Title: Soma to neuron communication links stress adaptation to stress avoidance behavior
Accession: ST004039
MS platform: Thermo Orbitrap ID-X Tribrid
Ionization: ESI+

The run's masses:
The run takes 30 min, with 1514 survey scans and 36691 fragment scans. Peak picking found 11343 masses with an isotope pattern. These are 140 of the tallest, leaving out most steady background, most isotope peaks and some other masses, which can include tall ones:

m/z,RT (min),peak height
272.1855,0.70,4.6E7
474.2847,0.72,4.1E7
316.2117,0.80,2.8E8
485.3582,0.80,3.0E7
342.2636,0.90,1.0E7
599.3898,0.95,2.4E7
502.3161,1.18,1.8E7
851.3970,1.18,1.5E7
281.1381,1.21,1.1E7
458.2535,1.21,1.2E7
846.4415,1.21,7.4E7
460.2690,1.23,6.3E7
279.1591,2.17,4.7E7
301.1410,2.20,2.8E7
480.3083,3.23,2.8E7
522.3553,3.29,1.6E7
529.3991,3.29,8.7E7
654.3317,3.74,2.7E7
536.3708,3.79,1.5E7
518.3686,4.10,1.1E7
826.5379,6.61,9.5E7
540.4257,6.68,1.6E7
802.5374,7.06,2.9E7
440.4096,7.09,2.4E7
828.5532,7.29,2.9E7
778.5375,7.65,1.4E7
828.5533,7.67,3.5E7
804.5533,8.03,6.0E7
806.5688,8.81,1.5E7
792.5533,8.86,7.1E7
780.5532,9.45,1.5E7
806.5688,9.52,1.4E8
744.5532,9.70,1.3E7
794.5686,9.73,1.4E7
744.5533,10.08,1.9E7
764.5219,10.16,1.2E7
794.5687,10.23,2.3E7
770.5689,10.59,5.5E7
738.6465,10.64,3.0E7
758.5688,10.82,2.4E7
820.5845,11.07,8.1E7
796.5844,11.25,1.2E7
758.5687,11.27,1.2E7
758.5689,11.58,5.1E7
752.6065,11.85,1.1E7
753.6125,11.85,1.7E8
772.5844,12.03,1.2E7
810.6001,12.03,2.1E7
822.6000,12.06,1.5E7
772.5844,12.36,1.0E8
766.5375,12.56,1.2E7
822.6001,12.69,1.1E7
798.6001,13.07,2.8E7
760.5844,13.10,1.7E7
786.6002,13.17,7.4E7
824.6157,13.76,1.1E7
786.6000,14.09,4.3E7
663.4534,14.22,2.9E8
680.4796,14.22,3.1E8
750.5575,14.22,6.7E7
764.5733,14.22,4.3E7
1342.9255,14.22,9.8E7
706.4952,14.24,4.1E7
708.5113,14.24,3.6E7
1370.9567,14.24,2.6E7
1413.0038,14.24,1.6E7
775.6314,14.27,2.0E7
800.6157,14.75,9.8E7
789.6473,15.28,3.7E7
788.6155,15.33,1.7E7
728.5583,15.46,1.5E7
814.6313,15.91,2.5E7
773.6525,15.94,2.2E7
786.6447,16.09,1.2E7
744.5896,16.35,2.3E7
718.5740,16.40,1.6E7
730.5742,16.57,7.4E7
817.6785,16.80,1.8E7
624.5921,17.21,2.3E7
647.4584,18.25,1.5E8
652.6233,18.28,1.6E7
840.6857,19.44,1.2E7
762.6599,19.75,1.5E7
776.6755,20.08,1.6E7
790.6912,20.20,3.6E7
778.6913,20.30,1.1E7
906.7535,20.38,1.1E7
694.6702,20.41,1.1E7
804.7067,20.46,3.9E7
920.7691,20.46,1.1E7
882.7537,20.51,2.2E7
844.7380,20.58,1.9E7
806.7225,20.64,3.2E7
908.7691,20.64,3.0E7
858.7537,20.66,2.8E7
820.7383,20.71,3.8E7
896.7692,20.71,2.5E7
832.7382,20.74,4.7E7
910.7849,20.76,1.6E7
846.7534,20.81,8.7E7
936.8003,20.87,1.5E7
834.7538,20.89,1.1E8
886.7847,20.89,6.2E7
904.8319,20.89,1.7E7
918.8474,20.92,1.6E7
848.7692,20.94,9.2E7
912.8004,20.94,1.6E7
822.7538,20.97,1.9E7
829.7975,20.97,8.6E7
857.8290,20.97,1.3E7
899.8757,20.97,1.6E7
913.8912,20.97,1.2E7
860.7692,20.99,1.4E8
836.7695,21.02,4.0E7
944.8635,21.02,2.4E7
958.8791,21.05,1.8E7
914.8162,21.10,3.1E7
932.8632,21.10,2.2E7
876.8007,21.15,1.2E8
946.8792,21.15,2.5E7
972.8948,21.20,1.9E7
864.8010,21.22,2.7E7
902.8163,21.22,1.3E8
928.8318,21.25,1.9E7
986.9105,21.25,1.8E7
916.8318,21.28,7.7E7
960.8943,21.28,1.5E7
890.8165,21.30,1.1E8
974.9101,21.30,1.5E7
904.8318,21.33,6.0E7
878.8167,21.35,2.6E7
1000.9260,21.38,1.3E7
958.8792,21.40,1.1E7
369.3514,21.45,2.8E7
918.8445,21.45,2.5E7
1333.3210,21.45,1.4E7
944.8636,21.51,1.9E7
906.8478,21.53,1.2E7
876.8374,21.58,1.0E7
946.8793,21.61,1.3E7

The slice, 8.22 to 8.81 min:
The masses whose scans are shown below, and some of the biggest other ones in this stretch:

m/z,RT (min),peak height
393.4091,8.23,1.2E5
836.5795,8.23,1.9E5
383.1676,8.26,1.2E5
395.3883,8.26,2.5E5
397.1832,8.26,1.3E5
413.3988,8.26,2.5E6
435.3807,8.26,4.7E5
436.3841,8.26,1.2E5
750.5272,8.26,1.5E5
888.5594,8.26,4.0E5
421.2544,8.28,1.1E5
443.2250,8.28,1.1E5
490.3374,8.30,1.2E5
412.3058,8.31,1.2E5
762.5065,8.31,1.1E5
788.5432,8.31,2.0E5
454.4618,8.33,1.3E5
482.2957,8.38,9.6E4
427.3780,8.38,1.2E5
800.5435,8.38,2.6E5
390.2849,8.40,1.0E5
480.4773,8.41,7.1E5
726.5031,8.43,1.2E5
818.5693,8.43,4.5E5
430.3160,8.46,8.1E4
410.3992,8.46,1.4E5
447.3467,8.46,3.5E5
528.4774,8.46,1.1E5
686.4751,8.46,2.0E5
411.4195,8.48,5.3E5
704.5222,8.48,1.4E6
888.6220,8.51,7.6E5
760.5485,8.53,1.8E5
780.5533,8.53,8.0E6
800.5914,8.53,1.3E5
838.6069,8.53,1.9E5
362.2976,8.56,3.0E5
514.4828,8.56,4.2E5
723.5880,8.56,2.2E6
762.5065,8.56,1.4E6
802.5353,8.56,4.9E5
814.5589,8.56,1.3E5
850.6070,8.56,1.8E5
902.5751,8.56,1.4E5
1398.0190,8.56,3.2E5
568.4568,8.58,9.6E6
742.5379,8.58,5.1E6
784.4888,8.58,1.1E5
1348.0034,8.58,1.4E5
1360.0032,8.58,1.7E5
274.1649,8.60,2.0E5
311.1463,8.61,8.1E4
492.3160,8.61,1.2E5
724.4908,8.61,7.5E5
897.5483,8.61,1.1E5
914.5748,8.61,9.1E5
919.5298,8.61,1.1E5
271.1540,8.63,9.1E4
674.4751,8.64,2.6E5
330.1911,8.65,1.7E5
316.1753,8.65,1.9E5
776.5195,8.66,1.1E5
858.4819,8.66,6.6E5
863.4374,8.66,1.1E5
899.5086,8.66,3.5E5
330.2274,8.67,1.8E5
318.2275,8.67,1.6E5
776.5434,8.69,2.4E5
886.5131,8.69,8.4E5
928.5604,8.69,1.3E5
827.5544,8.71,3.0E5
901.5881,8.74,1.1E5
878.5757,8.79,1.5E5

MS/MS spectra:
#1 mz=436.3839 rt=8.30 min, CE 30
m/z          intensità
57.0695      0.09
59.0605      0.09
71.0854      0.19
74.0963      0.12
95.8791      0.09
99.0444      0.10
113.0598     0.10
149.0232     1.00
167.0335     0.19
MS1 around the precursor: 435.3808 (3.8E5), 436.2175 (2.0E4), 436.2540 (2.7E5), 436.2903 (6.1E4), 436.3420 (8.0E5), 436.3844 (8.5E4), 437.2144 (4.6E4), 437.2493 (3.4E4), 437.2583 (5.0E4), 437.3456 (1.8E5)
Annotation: Low-mass fragments fit 113.0598 C6H9O2+, 74.0963 C4H12N+, 71.0854 C5H11+, 59.0605 C2H7N2+, 57.0695 C4H9+. No formula scored well. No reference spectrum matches. The spectrum may be mixed.

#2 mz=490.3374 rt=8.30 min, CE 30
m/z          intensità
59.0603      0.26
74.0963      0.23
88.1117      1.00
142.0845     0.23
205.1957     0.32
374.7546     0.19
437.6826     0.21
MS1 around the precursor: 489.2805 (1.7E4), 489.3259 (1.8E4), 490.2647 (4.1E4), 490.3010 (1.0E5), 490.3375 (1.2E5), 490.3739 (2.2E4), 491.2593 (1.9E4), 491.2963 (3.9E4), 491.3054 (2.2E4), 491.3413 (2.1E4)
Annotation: Low-mass fragments fit 88.1117 C5H14N+, 74.0963 C4H12N+, 59.0603 C2H7N2+. No formula scored well. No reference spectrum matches. The spectrum may be mixed.

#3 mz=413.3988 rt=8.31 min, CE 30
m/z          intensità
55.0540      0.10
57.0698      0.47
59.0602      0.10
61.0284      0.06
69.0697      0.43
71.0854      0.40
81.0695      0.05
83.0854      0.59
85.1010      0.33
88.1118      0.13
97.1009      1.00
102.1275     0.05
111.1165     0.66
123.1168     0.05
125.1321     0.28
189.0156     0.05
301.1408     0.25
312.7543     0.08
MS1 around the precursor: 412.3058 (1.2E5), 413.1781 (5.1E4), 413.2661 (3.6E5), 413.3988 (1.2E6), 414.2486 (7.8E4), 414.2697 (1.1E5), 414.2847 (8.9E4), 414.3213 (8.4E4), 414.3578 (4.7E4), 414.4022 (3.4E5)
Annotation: C26H53O3+; most likely C26H52O3 as [M+H]+. No structure assigned.
Fragment ions: m/z 55.0540 C4H7+; m/z 57.0698 C4H9+; m/z 61.0284 C2H5O2+; m/z 69.0697 C5H9+; m/z 71.0854 C5H11+; m/z 81.0695 C6H9+; m/z 83.0854 C6H11+; m/z 85.1010 C6H13+; m/z 97.1009 C7H13+; m/z 111.1165 C8H15+; m/z 123.1168 C9H15+; m/z 125.1321 C9H17+

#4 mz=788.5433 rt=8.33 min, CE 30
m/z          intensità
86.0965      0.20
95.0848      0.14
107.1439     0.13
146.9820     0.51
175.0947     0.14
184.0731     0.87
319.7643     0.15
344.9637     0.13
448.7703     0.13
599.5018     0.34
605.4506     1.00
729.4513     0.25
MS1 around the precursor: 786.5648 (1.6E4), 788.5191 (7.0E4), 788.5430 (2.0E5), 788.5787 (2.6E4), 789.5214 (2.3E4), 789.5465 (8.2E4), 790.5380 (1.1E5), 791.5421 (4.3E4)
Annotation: Tentative composition C42H79NO10P+.

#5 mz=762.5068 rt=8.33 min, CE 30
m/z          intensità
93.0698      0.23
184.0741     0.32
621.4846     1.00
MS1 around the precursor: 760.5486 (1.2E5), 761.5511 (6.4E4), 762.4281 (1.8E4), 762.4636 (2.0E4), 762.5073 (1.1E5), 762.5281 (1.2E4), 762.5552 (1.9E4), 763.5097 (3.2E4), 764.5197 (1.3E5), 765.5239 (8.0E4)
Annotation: The ion is C43H73NO8P+.

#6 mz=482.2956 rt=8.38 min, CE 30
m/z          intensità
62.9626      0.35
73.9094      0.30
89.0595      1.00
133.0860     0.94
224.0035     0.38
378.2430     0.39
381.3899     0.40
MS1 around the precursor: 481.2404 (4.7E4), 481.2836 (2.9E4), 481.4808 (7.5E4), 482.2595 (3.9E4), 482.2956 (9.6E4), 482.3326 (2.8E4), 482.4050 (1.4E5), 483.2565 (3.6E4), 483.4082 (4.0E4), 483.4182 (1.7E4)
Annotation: The ion is C22H44NO10+. This scan alone may not settle the call. The spectrum may be mixed.
Fragment ions: m/z 89.0595 C4H9O2+; m/z 133.0860 C6H13O3+; m/z 224.0035 C5H6NO9+

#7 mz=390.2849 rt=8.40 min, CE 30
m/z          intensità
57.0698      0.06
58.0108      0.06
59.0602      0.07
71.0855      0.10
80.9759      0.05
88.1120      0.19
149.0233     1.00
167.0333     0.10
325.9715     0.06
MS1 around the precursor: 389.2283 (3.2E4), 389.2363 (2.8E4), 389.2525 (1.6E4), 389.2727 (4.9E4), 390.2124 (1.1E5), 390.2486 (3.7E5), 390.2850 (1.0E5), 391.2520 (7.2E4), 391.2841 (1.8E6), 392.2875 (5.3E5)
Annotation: Tentative composition C20H40NO6+. This ion alone may not settle the call. The spectrum may be mixed.
Fragment ions: m/z 57.0698 C4H9+; m/z 71.0855 C5H11+; m/z 88.1120 C5H14N+; m/z 149.0233 C8H5O3+; m/z 167.0333 C8H7O4+

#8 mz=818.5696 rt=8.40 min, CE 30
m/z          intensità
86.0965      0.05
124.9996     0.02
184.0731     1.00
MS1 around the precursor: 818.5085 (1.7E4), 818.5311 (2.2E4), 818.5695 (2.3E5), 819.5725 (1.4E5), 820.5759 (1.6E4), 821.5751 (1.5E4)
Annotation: The ion is C47H81NO8P+.
Fragment ions: m/z 86.0965 C5H12N+; m/z 184.0731 C5H15NO4P+

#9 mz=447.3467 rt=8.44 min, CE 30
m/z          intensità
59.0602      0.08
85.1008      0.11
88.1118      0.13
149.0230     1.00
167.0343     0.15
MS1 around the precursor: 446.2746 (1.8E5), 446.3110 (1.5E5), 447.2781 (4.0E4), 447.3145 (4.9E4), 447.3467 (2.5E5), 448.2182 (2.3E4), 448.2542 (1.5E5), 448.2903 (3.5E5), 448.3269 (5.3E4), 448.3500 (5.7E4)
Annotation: The ion is C28H47O4+.
Fragment ions: m/z 85.1008 C6H13+; m/z 149.0230 C8H5O3+; m/z 167.0343 C8H7O4+

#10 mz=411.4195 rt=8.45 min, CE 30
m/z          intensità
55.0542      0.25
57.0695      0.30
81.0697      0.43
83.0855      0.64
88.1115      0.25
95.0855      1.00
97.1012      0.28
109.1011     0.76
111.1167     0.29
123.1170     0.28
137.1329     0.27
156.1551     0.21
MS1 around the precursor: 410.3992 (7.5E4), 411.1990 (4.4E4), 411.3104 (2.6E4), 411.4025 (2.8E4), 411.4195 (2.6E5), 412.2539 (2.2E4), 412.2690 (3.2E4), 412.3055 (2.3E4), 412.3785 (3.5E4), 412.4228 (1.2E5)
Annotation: C27H55O2+; most likely C27H54O2 as [M+H]+. No structure assigned.
Fragment ions: m/z 55.0542 C4H7+; m/z 57.0695 C4H9+; m/z 81.0697 C6H9+; m/z 83.0855 C6H11+; m/z 95.0855 C7H11+; m/z 97.1012 C7H13+; m/z 109.1011 C8H13+; m/z 111.1167 C8H15+; m/z 123.1170 C9H15+; m/z 137.1329 C10H17+

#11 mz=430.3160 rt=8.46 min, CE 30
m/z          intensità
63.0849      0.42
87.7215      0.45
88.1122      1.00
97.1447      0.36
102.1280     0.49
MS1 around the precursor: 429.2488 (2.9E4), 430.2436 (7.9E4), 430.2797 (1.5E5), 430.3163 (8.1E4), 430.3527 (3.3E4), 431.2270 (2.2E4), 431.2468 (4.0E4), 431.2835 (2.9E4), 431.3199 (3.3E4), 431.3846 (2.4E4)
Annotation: Tentative composition C23H44NO6+. This ion alone may not settle the call. The spectrum may be mixed.
Fragment ions: m/z 88.1122 C5H14N+; m/z 102.1280 C6H16N+

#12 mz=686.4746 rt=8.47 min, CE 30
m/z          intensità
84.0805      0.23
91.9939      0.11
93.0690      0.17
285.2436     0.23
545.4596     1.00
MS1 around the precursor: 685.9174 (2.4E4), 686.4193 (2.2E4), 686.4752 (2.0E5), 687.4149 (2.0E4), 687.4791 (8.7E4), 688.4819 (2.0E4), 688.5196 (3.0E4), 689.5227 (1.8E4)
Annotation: The ion is C37H69NO8P+.

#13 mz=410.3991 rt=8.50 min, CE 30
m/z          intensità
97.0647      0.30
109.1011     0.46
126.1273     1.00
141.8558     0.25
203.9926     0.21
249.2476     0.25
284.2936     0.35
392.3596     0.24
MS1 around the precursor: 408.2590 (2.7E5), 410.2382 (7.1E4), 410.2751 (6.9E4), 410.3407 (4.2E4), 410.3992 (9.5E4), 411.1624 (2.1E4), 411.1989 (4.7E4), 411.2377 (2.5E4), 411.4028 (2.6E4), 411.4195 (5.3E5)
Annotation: The ion is C26H52NO2+.
Fragment ions: m/z 97.0647 C6H9O+; m/z 109.1011 C8H13+; m/z 126.1273 C8H16N+; m/z 284.2936 C18H38NO+

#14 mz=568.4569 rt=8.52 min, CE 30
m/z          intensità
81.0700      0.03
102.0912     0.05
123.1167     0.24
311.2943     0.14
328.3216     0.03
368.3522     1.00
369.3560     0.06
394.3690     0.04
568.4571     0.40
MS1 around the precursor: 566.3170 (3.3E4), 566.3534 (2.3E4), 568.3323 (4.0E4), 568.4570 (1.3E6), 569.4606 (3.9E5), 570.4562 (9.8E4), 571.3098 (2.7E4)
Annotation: Tentative composition C33H62NO6+.
Fragment ions: m/z 102.0912 C5H12NO+; m/z 123.1167 C9H15+; m/z 311.2943 C20H39O2+; m/z 368.3522 C23H46NO2+; m/z 568.4571 C33H62NO6+ precursor

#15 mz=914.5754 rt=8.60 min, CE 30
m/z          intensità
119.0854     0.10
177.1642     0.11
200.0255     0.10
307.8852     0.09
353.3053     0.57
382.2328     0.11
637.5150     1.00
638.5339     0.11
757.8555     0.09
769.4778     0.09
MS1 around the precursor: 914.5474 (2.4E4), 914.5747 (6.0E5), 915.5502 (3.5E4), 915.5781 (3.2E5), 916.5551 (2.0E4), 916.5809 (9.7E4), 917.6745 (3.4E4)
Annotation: PI 39:6, C48H81O13P, [M+NH4]+; phosphatidylinositol by its class-specific fragments.
Fragment ions: m/z 119.0854 C9H11+; m/z 177.1642 C13H21+; m/z 353.3053 C22H41O3+; m/z 637.5150 C35H74O7P+; m/z 638.5339 C38H72NO6+; m/z 769.4778 C45H70O8P+

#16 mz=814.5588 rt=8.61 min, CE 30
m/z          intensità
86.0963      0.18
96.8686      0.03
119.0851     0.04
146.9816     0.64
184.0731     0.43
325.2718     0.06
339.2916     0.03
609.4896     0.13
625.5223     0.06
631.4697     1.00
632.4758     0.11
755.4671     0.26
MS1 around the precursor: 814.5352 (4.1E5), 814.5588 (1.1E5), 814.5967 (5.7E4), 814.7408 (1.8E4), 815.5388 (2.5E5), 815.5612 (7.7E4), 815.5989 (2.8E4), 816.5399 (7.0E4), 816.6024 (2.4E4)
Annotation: Tentatively the lipid PC 36:4;O2 (C44H80NO10P, [M+H]+). The spectrum may be mixed.
Fragment ions: m/z 86.0963 C5H12N+; m/z 184.0731 C5H15NO4P+

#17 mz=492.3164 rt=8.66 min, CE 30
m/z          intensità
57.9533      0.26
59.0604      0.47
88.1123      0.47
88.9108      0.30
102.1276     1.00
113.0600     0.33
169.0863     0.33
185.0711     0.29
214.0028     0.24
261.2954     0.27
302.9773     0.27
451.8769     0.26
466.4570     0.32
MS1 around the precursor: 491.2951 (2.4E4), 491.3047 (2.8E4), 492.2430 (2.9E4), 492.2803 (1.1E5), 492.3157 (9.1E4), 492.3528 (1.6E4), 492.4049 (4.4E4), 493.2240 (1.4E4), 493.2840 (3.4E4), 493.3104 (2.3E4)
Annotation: Low-mass fragments fit 102.1276 C6H16N+, 88.1123 C5H14N+, 59.0604 C2H7N2+. No formula scored well. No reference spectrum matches. The spectrum may be mixed.

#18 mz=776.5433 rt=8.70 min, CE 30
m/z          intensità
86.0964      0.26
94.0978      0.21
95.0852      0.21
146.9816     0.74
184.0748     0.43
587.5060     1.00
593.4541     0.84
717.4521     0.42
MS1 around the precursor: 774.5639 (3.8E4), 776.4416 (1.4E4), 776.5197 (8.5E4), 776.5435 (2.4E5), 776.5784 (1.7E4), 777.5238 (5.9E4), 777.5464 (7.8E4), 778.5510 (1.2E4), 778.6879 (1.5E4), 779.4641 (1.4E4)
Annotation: Low-mass fragments fit 95.0852 C7H11+, 86.0964 C5H12N+. No formula scored well. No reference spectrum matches.

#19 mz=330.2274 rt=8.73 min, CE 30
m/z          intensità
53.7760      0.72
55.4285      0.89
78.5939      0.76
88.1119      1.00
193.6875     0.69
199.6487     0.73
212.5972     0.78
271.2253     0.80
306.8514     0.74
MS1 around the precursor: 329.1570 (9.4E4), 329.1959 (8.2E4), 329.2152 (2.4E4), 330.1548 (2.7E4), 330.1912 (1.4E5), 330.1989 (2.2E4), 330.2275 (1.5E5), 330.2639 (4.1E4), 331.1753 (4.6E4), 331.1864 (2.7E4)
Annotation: Tentative composition C17H32NO5+. Much of the strong signal is not assigned to this ion. The spectrum may be mixed.

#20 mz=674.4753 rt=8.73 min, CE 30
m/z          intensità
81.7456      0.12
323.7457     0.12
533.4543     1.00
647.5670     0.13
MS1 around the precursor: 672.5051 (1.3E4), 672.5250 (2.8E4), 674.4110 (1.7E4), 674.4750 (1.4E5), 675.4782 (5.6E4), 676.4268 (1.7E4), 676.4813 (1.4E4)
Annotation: The ion is C36H69NO8P+.
Fragment ions: m/z 533.4543 C34H61O4+

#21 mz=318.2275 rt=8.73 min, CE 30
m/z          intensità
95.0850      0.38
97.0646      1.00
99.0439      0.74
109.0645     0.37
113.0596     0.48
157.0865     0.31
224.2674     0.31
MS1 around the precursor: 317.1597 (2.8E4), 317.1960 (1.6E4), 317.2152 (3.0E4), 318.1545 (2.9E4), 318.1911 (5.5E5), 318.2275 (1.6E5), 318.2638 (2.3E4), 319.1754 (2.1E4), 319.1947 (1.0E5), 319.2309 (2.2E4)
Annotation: Tentative composition C16H32NO5+. The spectrum may be mixed.
Fragment ions: m/z 95.0850 C7H11+; m/z 97.0646 C6H9O+; m/z 99.0439 C5H7O2+; m/z 109.0645 C7H9O+; m/z 113.0596 C6H9O2+; m/z 157.0865 C8H13O3+

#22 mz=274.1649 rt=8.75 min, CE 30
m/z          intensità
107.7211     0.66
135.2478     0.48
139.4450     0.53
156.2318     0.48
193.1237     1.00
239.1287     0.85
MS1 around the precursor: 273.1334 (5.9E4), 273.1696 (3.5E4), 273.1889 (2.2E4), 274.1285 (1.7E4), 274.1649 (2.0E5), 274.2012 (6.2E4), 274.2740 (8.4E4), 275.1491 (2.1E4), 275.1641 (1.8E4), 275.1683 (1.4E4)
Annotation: Tentative composition C13H24NO5+. This scan alone may not settle the call.

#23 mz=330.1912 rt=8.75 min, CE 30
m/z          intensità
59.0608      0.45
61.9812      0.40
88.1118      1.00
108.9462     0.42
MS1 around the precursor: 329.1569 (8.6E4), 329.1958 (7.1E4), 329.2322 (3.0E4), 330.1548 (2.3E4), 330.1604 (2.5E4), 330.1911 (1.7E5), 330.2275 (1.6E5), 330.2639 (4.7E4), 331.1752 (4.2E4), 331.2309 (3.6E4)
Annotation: Tentative composition C16H28NO6+. This scan alone may not settle the call. Much of the strong signal is not assigned to this ion. The spectrum may be mixed.

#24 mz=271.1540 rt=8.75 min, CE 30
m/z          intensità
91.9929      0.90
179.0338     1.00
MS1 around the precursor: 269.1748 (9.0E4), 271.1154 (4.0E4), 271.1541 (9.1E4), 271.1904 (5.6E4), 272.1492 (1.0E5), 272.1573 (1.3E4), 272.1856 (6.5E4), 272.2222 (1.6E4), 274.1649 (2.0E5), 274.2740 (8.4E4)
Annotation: Tentative composition C14H23O5+. This ion alone may not settle the call. Much of the strong signal is not assigned to this ion. The spectrum may be mixed.

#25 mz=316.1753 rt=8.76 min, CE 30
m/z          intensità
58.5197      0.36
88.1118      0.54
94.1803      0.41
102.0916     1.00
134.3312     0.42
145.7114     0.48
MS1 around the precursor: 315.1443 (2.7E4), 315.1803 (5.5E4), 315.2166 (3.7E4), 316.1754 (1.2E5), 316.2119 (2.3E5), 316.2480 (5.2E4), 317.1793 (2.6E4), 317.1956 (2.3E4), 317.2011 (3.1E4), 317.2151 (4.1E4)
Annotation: Tentative composition C15H26NO6+. Much of the strong signal is not assigned to this ion. The spectrum may be mixed.

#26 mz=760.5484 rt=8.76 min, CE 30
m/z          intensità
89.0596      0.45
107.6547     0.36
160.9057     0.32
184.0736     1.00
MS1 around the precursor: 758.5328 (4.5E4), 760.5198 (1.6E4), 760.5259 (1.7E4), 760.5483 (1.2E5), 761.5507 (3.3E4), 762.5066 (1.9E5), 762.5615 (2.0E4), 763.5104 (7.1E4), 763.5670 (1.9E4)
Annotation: Tentative composition C41H79NO9P+.
Fragment ions: m/z 184.0736 C5H15NO4P+

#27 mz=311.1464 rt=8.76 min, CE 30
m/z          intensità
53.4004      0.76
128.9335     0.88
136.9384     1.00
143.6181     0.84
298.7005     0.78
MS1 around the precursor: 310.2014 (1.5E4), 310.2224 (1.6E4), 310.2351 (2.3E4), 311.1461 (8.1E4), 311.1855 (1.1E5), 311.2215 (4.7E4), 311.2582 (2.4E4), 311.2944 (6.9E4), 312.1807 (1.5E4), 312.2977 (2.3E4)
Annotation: Tentative composition C14H24NaO6+. This ion alone may not settle the call. Much of the strong signal is not assigned to this ion. The spectrum may be mixed.

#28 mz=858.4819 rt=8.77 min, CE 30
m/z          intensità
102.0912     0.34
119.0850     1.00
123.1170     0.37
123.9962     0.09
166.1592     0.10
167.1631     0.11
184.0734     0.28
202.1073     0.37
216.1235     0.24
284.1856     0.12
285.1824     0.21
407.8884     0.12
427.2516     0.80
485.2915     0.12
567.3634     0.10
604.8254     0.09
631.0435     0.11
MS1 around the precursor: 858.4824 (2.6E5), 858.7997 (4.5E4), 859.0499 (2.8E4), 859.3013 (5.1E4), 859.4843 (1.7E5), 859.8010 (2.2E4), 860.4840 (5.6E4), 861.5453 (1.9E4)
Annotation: Low-mass fragments fit 166.1592 C11H20N+, 123.1170 C9H15+, 119.0850 C9H11+, 102.0912 C5H12NO+. No formula scored well. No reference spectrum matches.

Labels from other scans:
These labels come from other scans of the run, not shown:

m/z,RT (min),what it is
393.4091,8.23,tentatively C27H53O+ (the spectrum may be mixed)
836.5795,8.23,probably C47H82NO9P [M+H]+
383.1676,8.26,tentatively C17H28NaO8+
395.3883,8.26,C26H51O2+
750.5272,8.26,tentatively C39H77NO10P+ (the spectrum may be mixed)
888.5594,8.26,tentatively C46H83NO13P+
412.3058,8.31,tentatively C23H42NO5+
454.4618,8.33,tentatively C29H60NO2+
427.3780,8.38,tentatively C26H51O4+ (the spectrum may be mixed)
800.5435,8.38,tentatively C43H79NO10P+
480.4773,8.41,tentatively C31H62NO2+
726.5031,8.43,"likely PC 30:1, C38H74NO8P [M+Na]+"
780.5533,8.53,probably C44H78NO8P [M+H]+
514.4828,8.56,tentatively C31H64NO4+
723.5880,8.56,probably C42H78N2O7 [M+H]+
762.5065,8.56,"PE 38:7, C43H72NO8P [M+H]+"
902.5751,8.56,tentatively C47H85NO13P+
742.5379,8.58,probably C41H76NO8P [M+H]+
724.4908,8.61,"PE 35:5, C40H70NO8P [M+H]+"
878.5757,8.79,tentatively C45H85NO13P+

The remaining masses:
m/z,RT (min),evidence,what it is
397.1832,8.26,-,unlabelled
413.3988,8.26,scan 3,probably C26H52O3 [M+H]+
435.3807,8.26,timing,probably [M+Na]+ of the molecule that gives 413.3988 (C26H52O3)
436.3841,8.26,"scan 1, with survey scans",probably an isotope peak of 435.3807
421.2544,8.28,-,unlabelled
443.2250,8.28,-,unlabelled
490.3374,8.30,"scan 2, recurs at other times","unlabelled (perhaps background, or a peak's tail)"
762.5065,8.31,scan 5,probably C43H73NO8P+
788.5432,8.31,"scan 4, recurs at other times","tentatively C42H79NO10P+ (perhaps background, or a peak's tail)"
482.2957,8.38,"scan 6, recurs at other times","probably C22H44NO10+ (the spectrum may be mixed) (perhaps background, or a peak's tail)"
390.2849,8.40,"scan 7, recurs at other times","tentatively C20H40NO6+ (the spectrum may be mixed) (perhaps background, or a peak's tail)"
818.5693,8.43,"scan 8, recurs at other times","C47H81NO8P+ (perhaps background, or a peak's tail)"
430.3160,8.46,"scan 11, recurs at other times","tentatively C23H44NO6+ (the spectrum may be mixed) (perhaps background, or a peak's tail)"
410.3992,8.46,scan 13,C26H52NO2+
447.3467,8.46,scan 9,C28H47O4+
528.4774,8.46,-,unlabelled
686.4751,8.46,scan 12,probably C37H69NO8P+
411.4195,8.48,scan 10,probably C27H54O2 [M+H]+
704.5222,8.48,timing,probably [M+H]+ of the molecule that gives 726.5031 (likely PC 30:1)
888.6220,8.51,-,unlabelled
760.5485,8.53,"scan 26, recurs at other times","tentatively C41H79NO9P+ (perhaps background, or a peak's tail)"
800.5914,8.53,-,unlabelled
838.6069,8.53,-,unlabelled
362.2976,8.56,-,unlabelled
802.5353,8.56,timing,probably [M+Na]+ of the molecule that gives 780.5533 (C44H78NO8P)
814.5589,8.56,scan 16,"tentatively PC 36:4;O2, C44H80NO10P [M+H]+ (the spectrum may be mixed)"
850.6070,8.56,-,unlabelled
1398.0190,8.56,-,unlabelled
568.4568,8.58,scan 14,tentatively C33H62NO6+
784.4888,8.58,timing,probably [M+Na]+ of the molecule that gives 762.5065 (PE 38:7)
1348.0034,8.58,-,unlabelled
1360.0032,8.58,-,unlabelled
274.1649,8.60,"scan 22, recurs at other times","tentatively C13H24NO5+ (perhaps background, or a peak's tail)"
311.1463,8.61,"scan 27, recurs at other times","tentatively C14H24NaO6+ (the spectrum may be mixed) (perhaps background, or a peak's tail)"
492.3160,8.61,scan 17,unlabelled
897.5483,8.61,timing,probably [M+H]+ of the molecule that gives 914.5748 (PI 39:6)
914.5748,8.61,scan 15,"PI 39:6, C48H81O13P [M+NH4]+"
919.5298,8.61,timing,probably [M+Na]+ of the molecule that gives 914.5748 (PI 39:6)
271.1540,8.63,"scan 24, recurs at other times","tentatively C14H23O5+ (the spectrum may be mixed) (perhaps background, or a peak's tail)"
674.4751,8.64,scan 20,C36H69NO8P+
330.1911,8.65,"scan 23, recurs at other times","tentatively C16H28NO6+ (the spectrum may be mixed) (perhaps background, or a peak's tail)"
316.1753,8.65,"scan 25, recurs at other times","tentatively C15H26NO6+ (the spectrum may be mixed) (perhaps background, or a peak's tail)"
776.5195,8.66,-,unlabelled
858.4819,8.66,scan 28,unlabelled
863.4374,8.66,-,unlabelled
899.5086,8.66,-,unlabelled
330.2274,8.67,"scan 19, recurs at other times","tentatively C17H32NO5+ (the spectrum may be mixed) (perhaps background, or a peak's tail)"
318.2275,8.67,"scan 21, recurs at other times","tentatively C16H32NO5+ (the spectrum may be mixed) (perhaps background, or a peak's tail)"
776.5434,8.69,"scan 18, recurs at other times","unlabelled (perhaps background, or a peak's tail)"
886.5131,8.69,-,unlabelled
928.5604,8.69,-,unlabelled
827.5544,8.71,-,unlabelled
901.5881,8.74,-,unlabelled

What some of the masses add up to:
- At 8.26 min, 2 masses probably come from one molecule, C26H52O3: 413.3988 [M+H]+ and 435.3807 [M+Na]+.
- At 8.43 min, 2 masses probably come from one molecule, likely PC 30:1 (C38H74NO8P): 726.5031 [M+Na]+ and 704.5222 [M+H]+.
- At 8.53 min, 2 masses probably come from one molecule, C44H78NO8P: 780.5533 [M+H]+ and 802.5353 [M+Na]+.
- At 8.56 min, 2 masses probably come from one molecule, PE 38:7 (C43H72NO8P): 762.5065 [M+H]+ and 784.4888 [M+Na]+.
- At 8.61 min, 3 masses probably come from one molecule, PI 39:6 (C48H81O13P): 914.5748 [M+NH4]+, 897.5483 [M+H]+ and 919.5298 [M+Na]+.